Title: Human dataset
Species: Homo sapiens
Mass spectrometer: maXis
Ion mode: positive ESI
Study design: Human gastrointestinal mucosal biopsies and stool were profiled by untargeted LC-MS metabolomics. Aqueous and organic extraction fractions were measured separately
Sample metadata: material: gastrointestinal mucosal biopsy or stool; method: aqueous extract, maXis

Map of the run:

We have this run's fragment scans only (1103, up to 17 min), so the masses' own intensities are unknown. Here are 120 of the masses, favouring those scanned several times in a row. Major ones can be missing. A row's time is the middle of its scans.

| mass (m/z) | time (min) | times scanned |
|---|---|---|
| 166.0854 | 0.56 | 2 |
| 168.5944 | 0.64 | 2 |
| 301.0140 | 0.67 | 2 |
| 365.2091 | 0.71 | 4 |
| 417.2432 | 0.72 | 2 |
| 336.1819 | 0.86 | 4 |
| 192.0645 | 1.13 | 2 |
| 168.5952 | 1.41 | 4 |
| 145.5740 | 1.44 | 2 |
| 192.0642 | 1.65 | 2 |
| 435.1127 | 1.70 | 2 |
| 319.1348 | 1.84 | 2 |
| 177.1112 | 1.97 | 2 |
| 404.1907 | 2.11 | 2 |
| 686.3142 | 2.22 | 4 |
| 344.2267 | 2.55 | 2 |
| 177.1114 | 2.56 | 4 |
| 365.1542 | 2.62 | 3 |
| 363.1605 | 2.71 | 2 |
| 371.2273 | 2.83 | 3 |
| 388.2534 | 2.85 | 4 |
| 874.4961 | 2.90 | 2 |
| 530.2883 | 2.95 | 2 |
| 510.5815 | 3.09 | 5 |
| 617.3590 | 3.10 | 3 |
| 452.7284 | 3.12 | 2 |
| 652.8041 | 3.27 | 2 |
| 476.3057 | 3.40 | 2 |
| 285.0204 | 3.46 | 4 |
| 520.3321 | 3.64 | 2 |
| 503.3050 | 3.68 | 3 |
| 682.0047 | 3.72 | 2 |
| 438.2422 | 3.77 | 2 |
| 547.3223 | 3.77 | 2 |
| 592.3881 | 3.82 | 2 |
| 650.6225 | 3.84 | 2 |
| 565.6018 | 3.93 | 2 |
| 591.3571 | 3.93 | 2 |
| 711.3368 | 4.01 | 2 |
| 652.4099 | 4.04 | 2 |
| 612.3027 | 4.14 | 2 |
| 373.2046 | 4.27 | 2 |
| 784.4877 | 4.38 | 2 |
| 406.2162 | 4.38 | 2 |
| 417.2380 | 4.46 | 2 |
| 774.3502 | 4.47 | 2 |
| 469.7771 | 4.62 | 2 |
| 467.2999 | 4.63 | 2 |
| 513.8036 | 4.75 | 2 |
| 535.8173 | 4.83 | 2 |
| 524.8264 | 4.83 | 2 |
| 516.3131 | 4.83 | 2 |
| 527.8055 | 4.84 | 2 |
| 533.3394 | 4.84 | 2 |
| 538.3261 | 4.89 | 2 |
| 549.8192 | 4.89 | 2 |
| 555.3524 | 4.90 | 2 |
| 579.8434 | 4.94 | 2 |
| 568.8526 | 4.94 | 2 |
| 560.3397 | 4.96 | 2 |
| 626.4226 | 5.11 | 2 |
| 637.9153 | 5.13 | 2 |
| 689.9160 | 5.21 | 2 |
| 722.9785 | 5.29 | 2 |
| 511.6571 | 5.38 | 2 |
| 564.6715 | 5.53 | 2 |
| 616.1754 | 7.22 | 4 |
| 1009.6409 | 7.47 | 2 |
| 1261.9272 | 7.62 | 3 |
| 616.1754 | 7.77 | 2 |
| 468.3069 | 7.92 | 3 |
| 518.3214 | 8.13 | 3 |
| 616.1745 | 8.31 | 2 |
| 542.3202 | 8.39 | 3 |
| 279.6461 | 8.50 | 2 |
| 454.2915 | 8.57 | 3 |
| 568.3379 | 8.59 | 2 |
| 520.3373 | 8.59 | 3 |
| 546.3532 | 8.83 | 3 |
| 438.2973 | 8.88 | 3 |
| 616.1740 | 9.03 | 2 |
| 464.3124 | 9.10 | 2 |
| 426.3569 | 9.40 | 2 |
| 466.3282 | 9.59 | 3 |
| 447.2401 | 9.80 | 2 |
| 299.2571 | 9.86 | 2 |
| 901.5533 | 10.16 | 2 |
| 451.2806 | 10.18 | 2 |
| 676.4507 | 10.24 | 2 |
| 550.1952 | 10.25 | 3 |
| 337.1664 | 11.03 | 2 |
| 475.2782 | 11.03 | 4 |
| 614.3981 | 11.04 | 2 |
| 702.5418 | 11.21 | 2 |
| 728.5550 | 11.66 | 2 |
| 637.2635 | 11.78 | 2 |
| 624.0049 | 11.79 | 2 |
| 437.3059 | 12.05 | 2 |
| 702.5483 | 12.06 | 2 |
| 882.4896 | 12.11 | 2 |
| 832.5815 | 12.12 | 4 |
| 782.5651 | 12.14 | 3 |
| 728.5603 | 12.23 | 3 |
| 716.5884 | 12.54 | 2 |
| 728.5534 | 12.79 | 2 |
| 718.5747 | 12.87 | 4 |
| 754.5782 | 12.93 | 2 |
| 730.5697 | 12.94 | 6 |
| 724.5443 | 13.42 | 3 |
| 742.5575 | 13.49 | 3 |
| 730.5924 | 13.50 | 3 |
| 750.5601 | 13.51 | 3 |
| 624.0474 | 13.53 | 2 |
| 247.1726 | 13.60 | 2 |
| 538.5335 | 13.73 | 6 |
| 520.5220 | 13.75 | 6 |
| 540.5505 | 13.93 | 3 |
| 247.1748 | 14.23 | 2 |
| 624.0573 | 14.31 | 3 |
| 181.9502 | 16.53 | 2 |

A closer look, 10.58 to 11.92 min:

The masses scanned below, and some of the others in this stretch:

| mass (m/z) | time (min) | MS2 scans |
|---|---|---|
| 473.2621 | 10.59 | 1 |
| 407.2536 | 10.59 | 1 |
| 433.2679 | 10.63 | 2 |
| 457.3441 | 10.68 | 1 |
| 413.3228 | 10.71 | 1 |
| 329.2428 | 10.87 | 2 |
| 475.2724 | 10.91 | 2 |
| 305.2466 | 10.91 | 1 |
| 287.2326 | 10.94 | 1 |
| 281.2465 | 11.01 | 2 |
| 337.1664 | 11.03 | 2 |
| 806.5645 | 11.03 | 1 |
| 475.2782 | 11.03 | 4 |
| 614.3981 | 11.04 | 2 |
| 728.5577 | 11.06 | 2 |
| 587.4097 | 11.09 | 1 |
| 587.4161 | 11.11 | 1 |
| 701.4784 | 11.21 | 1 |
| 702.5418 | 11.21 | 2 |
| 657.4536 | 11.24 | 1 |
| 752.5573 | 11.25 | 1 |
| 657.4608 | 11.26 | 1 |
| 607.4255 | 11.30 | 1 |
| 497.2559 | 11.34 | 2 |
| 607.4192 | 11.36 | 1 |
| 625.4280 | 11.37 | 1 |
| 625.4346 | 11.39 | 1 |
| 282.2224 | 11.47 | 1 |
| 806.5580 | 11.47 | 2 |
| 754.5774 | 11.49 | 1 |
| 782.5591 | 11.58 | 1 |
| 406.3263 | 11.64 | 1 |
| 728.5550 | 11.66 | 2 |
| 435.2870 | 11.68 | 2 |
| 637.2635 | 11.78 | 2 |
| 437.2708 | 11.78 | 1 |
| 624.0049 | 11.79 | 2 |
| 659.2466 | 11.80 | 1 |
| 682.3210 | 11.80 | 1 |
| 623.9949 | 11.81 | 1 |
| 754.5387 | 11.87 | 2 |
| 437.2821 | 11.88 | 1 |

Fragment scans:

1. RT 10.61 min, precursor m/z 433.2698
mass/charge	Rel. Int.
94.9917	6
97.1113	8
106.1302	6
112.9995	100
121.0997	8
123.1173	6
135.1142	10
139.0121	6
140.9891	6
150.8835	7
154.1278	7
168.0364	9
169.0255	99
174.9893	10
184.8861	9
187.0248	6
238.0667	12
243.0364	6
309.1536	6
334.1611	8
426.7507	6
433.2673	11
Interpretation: Best ion formula, uncertain: C22H42O6P+. Estimated probability 0.80.
Structure candidates for C22H41O6P [M+H]+, most likely first:
  CCCCCCCCC=CCCCCCCCC(=O)OCC1COP(=O)(OC)O1 (34%)
  other (66%)
Annotated peaks:
  112.9995 CH6O4P+
  121.0997 C9H13+
  123.1173 C9H15+
  169.0255 C4H10O5P+
  433.2673 precursor

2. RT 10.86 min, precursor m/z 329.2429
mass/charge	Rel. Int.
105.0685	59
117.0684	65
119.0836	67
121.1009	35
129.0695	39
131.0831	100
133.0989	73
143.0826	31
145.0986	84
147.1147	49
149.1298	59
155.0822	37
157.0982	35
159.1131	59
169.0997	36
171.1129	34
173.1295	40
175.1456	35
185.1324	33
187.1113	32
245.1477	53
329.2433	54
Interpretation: Best ion formula, uncertain: C20H34NaO2+. This scan alone may not settle the call. Estimated probability 0.67.
Annotated peaks:
  121.1009 C9H13+
  129.0695 C10H9+
  329.2433 precursor

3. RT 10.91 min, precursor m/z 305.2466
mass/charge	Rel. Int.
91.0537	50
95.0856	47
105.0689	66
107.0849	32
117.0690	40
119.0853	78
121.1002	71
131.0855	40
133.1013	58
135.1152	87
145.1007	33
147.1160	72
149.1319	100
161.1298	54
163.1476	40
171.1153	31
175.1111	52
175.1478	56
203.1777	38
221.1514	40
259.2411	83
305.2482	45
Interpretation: Ion formula C20H33O2+; adduct and structure open. Estimated probability 1.00.
Annotated peaks:
  91.0537 C7H7+
  95.0856 C7H11+
  105.0689 C8H9+
  107.0849 C8H11+
  117.0690 C9H9+
  119.0853 C9H11+
  121.1002 C9H13+
  131.0855 C10H11+
  133.1013 C10H13+
  135.1152 C10H15+
  145.1007 C11H13+
  147.1160 C11H15+
  149.1319 C11H17+
  163.1476 C12H19+
  175.1111 C12H15O+
  175.1478 C13H19+
  203.1777 C15H23+
  221.1514 C14H21O2+ (C6H12 lost)
  259.2411 C19H31+ (CH2O2 lost)
  305.2482 precursor

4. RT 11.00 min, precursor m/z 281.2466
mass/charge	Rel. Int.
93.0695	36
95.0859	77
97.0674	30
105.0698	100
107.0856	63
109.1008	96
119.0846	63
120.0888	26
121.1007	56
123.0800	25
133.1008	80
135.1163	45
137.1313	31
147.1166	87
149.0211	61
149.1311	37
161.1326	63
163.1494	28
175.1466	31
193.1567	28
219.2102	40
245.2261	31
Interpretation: C18H33O2+; most likely C18H32O2 as [M+H]+. No structure assigned. Estimated probability 0.77.
Annotated peaks:
  93.0695 C7H9+
  95.0859 C7H11+
  105.0698 C8H9+
  107.0856 C8H11+
  109.1008 C8H13+
  119.0846 C9H11+
  121.1007 C9H13+
  123.0800 C8H11O+
  133.1008 C10H13+
  135.1163 C10H15+
  137.1313 C10H17+
  147.1166 C11H15+
  149.1311 C11H17+
  193.1567 C13H21O+ (C5H12O lost)
  219.2102 C16H27+ (C2H6O2 lost)
  245.2261 C18H29+ (2 H2O lost)

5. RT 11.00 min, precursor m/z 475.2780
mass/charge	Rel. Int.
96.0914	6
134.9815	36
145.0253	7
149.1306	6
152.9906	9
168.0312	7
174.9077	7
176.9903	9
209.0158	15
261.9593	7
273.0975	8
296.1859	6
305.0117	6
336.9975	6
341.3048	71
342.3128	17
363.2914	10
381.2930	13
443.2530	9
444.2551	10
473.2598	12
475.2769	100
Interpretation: Tentatively CCCCCCCCCCCCCCCCCC(=O)OCC(O)COP(=O)(O)OC or a related isomer (C22H45O7P, [M+Na]+). Estimated probability 0.67. Likely class: Glycerophospholipids.
Annotated peaks:
  134.9815 CH5NaO4P+
  152.9906 CH7NaO5P+
  176.9903 C3H7NaO5P+
  341.3048 C21H41O3+
  443.2530 C21H41NaO6P+ (CH4O lost)
  475.2769 precursor

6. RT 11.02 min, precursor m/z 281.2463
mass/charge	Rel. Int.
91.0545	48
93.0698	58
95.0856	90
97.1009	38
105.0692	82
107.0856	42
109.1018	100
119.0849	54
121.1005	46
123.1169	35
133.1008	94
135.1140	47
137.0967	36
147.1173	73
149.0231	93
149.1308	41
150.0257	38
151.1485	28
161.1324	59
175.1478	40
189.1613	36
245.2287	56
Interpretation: Ion formula C18H33O2+; adduct and structure open. Estimated probability 1.00. Likely class: Fatty Acyls.
Annotated peaks:
  91.0545 C7H7+
  93.0698 C7H9+
  95.0856 C7H11+
  97.1009 C7H13+
  105.0692 C8H9+
  107.0856 C8H11+
  109.1018 C8H13+
  119.0849 C9H11+
  121.1005 C9H13+
  123.1169 C9H15+
  133.1008 C10H13+
  137.0967 C9H13O+
  147.1173 C11H15+
  149.1308 C11H17+
  151.1485 C11H19+

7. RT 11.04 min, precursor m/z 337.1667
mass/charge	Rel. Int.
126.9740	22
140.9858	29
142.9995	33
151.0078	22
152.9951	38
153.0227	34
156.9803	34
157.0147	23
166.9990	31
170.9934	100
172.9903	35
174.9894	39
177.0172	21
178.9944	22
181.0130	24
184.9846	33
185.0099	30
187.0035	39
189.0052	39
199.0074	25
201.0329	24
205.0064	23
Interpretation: Reads as metal adduct ion. This scan alone may not settle the call. Estimated probability 0.68.

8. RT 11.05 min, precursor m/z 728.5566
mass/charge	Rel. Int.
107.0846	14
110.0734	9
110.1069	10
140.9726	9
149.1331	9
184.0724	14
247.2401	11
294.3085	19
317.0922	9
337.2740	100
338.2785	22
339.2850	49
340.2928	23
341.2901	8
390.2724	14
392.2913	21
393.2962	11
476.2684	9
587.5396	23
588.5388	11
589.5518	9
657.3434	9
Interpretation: Ion formula C41H79NO7P+; adduct and structure open. Estimated probability 0.99. Likely class: Glycerophospholipids.
Annotated peaks:
  107.0846 C8H11+
  149.1331 C11H17+
  184.0724 C5H15NO4P+
  247.2401 C18H31+
  337.2740 C21H37O3+
  390.2724 C20H41NO4P+
  393.2962 C24H41O4+
  587.5396 C39H71O3+
  589.5518 C39H73O3+

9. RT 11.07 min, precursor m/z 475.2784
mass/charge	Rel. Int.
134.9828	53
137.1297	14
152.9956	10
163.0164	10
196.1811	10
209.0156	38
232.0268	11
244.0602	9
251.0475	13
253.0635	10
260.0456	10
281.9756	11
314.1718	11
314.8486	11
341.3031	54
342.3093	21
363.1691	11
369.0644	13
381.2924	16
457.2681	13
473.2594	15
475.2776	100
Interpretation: Tentatively CCCCCCCCCCCCCCCCCC(=O)OCC(O)COP(=O)(O)OC or a related isomer (C22H45O7P, [M+Na]+).

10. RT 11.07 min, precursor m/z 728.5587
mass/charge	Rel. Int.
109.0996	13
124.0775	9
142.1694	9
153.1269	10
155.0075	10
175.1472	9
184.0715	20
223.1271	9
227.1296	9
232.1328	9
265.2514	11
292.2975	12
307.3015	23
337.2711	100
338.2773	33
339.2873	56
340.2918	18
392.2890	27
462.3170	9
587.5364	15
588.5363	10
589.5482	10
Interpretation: Ion formula C41H79NO7P+; adduct and structure open. Estimated probability 0.98. Likely class: Glycerophospholipids.
Annotated peaks:
  109.0996 C8H13+
  153.1269 C10H17O+
  175.1472 C13H19+
  184.0715 C5H15NO4P+
  232.1328 C14H18NO2+
  265.2514 C18H33O+
  292.2975 C20H38N+
  337.2711 C21H37O3+
  339.2873 C21H39O3+
  392.2890 C20H43NO4P+
  587.5364 C39H71O3+
  588.5363 C38H70NO3+

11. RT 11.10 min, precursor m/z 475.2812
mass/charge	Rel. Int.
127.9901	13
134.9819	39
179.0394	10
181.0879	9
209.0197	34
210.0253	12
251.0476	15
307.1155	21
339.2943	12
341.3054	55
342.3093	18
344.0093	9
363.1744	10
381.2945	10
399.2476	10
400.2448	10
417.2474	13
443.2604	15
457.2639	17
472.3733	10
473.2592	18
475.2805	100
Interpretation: Best ion formula, uncertain: C22H45NaO7P+. This scan alone may not settle the call.

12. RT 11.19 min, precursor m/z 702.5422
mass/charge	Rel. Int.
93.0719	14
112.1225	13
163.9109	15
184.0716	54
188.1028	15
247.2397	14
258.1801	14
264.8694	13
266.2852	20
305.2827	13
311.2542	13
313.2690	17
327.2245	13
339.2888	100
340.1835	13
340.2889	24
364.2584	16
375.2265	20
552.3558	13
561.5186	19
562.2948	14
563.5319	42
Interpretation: Best ion formula, uncertain: C39H77NO7P+. Estimated probability 0.78. Likely class: Glycerophospholipids.
Annotated peaks:
  184.0716 C5H15NO4P+
  247.2397 C18H31+
  266.2852 C18H36N+
  305.2827 C21H37O+
  339.2888 C21H39O3+
  364.2584 C18H39NO4P+
  375.2265 C19H36O5P+
  561.5186 C37H69O3+

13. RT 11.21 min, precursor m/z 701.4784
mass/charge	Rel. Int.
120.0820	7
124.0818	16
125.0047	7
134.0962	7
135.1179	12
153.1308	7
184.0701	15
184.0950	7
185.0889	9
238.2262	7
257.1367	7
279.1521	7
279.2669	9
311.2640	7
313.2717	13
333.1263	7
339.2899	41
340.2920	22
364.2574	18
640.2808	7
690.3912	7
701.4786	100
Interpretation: By mass alone: 134.0962 C9H12N+.

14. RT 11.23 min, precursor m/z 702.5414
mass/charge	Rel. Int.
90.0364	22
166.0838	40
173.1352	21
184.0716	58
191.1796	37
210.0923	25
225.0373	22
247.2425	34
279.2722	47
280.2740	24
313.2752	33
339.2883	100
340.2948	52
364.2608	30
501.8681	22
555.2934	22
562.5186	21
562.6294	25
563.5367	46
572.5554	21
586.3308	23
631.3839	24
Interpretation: Best ion formula, uncertain: C39H77NO7P+. Estimated probability 0.77. Likely class: Glycerophospholipids.
Annotated peaks:
  184.0716 C5H15NO4P+
  191.1796 C14H23+
  210.0923 C14H12NO+
  247.2425 C18H31+
  339.2883 C21H39O3+
  562.5186 C36H68NO3+
  563.5367 C37H71O3+

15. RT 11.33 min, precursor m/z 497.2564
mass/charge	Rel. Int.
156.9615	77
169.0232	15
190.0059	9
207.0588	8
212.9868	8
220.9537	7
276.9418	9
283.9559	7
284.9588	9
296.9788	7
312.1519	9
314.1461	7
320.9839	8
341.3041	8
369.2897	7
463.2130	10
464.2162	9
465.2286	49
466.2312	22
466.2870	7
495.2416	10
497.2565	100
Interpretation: Precursor loses CH4O to 465.2286. By mass alone: 169.0232 C6H5N2O4+.

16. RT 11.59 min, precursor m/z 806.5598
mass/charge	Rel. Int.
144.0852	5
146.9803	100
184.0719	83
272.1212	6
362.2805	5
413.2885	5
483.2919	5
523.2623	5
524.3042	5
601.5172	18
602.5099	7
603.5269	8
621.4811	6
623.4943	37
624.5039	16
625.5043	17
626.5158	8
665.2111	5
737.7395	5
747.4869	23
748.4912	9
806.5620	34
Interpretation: Best ion formula, uncertain: C42H81NO11P+. This scan alone may not settle the call. Estimated probability 0.53.
Annotated peaks:
  184.0719 C5H15NO4P+
  413.2885 C23H41O6+
  483.2919 C26H43O8+
  523.2623 C24H44O10P+
  601.5172 C39H69O4+
  602.5099 C38H68NO4+
  626.5158 C40H68NO4+

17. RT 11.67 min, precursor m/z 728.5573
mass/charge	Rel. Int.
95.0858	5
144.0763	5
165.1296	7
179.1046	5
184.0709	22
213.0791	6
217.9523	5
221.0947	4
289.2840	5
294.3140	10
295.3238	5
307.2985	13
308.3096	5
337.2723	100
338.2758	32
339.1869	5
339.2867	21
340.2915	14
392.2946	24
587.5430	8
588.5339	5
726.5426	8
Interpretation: Ion formula C41H79NO7P+; adduct and structure open. Estimated probability 1.00. Likely class: Glycerophospholipids.
Annotated peaks:
  95.0858 C7H11+
  179.1046 C11H15O2+
  294.3140 C20H40N+
  307.2985 C21H39O+
  337.2723 C21H37O3+
  339.2867 C21H39O3+
  587.5430 C39H71O3+
  588.5339 C38H70NO3+

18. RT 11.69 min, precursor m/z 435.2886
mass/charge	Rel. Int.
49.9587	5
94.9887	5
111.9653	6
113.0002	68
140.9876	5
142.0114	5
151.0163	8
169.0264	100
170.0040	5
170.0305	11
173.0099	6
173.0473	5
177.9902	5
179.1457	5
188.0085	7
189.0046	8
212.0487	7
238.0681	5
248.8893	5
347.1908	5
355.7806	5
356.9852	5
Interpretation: Best ion formula, uncertain: C22H44O6P+. This scan alone may not settle the call. Estimated probability 0.77.
Annotated peaks:
  94.9887 CH4O3P+
  113.0002 CH6O4P+
  169.0264 C4H10O5P+

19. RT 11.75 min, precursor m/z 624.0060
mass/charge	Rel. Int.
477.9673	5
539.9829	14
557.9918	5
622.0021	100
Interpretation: Reads as inorganic or metal-containing ion. Estimated probability 0.80.

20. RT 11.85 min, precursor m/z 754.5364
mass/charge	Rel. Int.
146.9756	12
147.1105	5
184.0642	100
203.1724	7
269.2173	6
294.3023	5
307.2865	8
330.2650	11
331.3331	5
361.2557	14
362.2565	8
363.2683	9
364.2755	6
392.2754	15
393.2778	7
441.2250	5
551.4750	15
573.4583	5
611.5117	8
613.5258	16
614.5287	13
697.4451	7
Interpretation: Best ion formula, uncertain: C42H77NO8P+. Estimated probability 0.77. Likely class: Glycerophospholipids.
Annotated peaks:
  330.2650 C18H36NO4+
  331.3331 C24H43+
  363.2683 C26H35O+
  551.4750 C31H68O5P+
  611.5117 C37H72O4P+

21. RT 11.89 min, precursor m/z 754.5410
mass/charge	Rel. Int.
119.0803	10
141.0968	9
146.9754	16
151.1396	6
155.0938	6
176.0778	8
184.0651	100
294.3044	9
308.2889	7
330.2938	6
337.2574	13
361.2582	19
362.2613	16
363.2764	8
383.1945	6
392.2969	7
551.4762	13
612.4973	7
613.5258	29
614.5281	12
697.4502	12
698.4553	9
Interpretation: Precursor loses C2H8NO4P to 613.5258. By mass alone: 119.0803 C4H11N2O2+.

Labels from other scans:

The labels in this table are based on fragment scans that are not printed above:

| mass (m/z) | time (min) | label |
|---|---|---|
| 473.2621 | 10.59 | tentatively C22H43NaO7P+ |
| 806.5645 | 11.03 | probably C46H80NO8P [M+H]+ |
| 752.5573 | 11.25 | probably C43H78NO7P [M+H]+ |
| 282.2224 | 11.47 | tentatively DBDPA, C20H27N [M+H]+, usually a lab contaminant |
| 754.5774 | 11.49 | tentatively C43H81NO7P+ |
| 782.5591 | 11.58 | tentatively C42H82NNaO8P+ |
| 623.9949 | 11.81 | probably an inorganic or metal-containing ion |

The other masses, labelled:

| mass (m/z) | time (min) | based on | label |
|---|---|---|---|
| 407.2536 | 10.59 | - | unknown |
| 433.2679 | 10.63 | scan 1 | tentatively C22H42O6P+ |
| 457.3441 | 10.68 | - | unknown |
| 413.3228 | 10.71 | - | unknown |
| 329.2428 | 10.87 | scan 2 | tentatively C20H34NaO2+ |
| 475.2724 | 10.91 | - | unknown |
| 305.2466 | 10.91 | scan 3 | C20H33O2+ |
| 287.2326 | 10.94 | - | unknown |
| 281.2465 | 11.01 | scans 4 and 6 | probably C18H32O2 [M+H]+ |
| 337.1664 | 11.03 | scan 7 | probably a metal adduct ion |
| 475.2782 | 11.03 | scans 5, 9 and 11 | tentatively CCCCCCCCCCCCCCCCCC(=O)OCC(O)COP(=O)(O)OC or an isomer, C22H45O7P [M+Na]+ |
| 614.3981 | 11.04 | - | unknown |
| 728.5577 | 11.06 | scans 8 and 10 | C41H79NO7P+ |
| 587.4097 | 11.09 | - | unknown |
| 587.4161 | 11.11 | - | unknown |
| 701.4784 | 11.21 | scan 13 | unknown |
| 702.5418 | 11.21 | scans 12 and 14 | tentatively C39H77NO7P+ |
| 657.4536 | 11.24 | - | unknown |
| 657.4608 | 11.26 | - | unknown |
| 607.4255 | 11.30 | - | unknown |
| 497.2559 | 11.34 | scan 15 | unknown |
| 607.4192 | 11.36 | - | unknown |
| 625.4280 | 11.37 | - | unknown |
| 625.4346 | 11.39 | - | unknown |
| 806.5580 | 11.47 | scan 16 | tentatively C42H81NO11P+ |
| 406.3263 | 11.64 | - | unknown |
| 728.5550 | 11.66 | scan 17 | C41H79NO7P+ |
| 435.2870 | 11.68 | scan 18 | tentatively C22H44O6P+ |
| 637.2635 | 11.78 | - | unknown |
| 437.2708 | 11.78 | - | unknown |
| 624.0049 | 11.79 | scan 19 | probably an inorganic or metal-containing ion |
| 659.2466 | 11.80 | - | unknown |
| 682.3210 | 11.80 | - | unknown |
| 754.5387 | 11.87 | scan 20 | tentatively C42H77NO8P+ |
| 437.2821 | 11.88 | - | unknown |